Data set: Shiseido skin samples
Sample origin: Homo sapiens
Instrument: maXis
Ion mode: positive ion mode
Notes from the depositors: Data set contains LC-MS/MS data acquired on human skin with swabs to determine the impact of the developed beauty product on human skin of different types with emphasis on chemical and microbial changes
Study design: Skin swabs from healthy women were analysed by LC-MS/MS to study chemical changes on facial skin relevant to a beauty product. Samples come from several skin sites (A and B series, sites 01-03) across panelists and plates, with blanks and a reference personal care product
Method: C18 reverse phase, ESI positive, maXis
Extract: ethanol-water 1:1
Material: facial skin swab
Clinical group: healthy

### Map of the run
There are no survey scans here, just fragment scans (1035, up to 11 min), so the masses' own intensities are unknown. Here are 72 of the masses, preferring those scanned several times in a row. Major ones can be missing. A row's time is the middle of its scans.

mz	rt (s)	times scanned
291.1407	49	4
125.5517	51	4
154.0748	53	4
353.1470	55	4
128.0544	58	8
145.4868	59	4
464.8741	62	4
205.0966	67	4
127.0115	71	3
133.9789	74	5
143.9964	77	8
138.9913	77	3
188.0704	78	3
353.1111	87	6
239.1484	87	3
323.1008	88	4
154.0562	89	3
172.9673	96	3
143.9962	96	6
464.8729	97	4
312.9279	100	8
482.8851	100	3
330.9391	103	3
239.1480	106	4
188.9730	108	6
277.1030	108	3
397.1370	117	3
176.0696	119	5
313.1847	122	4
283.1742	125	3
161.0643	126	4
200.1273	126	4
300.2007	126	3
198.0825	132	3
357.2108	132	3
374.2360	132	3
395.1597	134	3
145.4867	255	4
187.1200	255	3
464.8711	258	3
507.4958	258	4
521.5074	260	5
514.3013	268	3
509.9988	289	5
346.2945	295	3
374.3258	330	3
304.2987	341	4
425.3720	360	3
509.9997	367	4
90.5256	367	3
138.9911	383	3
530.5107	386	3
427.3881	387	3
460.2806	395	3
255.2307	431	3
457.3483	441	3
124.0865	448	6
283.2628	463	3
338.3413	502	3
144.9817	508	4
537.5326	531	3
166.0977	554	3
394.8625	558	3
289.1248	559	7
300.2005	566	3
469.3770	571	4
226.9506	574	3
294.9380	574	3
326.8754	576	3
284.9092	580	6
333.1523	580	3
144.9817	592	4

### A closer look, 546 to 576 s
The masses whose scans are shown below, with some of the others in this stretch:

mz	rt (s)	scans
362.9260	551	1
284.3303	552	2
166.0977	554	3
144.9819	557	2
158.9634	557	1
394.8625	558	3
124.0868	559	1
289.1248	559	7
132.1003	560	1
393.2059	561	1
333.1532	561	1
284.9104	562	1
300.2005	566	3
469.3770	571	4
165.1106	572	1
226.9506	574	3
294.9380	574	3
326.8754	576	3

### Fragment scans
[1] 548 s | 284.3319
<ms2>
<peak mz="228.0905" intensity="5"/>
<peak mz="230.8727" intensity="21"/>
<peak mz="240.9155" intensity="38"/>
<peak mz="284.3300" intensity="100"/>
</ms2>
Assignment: Ion formula probably C19H42N+.

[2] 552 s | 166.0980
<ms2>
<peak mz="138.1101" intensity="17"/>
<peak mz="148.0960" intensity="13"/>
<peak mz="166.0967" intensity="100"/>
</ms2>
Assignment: Ion formula probably C8H12N3O+. A better scan would help confirm this.

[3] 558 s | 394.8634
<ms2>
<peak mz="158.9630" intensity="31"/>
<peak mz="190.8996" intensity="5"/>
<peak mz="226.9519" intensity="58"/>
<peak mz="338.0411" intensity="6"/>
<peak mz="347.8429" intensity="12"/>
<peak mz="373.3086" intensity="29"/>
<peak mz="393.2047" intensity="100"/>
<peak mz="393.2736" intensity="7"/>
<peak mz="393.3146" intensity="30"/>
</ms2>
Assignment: Reads as salt cluster ion (C3H7O8Cl2Na5K+). A better scan would help confirm this.

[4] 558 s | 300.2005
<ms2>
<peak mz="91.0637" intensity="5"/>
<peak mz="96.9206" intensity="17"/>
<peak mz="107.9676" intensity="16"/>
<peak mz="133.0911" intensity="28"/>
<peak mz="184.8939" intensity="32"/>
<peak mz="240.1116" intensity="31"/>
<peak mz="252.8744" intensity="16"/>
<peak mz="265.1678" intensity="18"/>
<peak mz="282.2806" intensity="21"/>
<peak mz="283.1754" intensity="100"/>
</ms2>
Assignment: Ion formula probably C12H30NO7+. A better scan would help confirm this.

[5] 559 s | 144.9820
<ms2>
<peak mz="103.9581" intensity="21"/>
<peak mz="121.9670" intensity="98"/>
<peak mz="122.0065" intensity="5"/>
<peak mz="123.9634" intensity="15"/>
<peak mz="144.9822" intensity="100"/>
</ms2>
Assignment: Likely inorganic or metal-containing ion.

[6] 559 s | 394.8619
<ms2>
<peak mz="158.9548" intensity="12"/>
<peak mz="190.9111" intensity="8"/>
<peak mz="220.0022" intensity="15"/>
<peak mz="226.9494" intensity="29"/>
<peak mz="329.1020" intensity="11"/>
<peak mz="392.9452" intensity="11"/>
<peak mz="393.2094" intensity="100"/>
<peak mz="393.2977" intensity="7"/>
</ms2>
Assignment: Likely inorganic or metal-containing ion. A better scan would help confirm this.

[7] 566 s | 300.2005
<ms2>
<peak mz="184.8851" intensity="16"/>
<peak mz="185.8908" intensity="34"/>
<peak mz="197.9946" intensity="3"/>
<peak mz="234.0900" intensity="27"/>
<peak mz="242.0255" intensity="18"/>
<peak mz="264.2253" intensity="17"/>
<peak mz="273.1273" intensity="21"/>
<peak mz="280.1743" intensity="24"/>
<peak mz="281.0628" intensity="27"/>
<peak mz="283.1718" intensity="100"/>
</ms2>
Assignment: Ion formula probably C12H30NO7+. A better scan would help confirm this. Much of the strong signal is not assigned to this ion.

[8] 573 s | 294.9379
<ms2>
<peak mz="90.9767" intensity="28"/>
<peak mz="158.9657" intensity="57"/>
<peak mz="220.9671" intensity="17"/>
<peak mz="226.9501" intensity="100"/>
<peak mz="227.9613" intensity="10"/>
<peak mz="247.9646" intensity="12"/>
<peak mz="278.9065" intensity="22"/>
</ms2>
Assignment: Likely salt cluster ion.

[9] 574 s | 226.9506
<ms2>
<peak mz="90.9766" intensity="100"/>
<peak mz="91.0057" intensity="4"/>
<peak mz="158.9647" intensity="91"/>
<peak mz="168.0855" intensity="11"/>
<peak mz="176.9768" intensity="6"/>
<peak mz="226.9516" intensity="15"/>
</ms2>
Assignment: Likely salt cluster ion. A better scan would help confirm this.

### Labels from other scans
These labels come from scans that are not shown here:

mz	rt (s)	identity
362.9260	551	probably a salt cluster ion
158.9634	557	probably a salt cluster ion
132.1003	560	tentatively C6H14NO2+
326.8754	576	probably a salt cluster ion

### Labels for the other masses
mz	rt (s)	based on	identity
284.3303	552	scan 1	tentatively C19H42N+
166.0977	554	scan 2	tentatively C8H12N3O+
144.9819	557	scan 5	probably an inorganic or metal-containing ion
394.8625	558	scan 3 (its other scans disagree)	probably a salt cluster ion
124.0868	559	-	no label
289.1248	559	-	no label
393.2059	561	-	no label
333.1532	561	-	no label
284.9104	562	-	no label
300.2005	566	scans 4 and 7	tentatively C12H30NO7+
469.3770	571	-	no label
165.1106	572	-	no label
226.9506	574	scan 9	probably a salt cluster ion
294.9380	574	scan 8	probably a salt cluster ion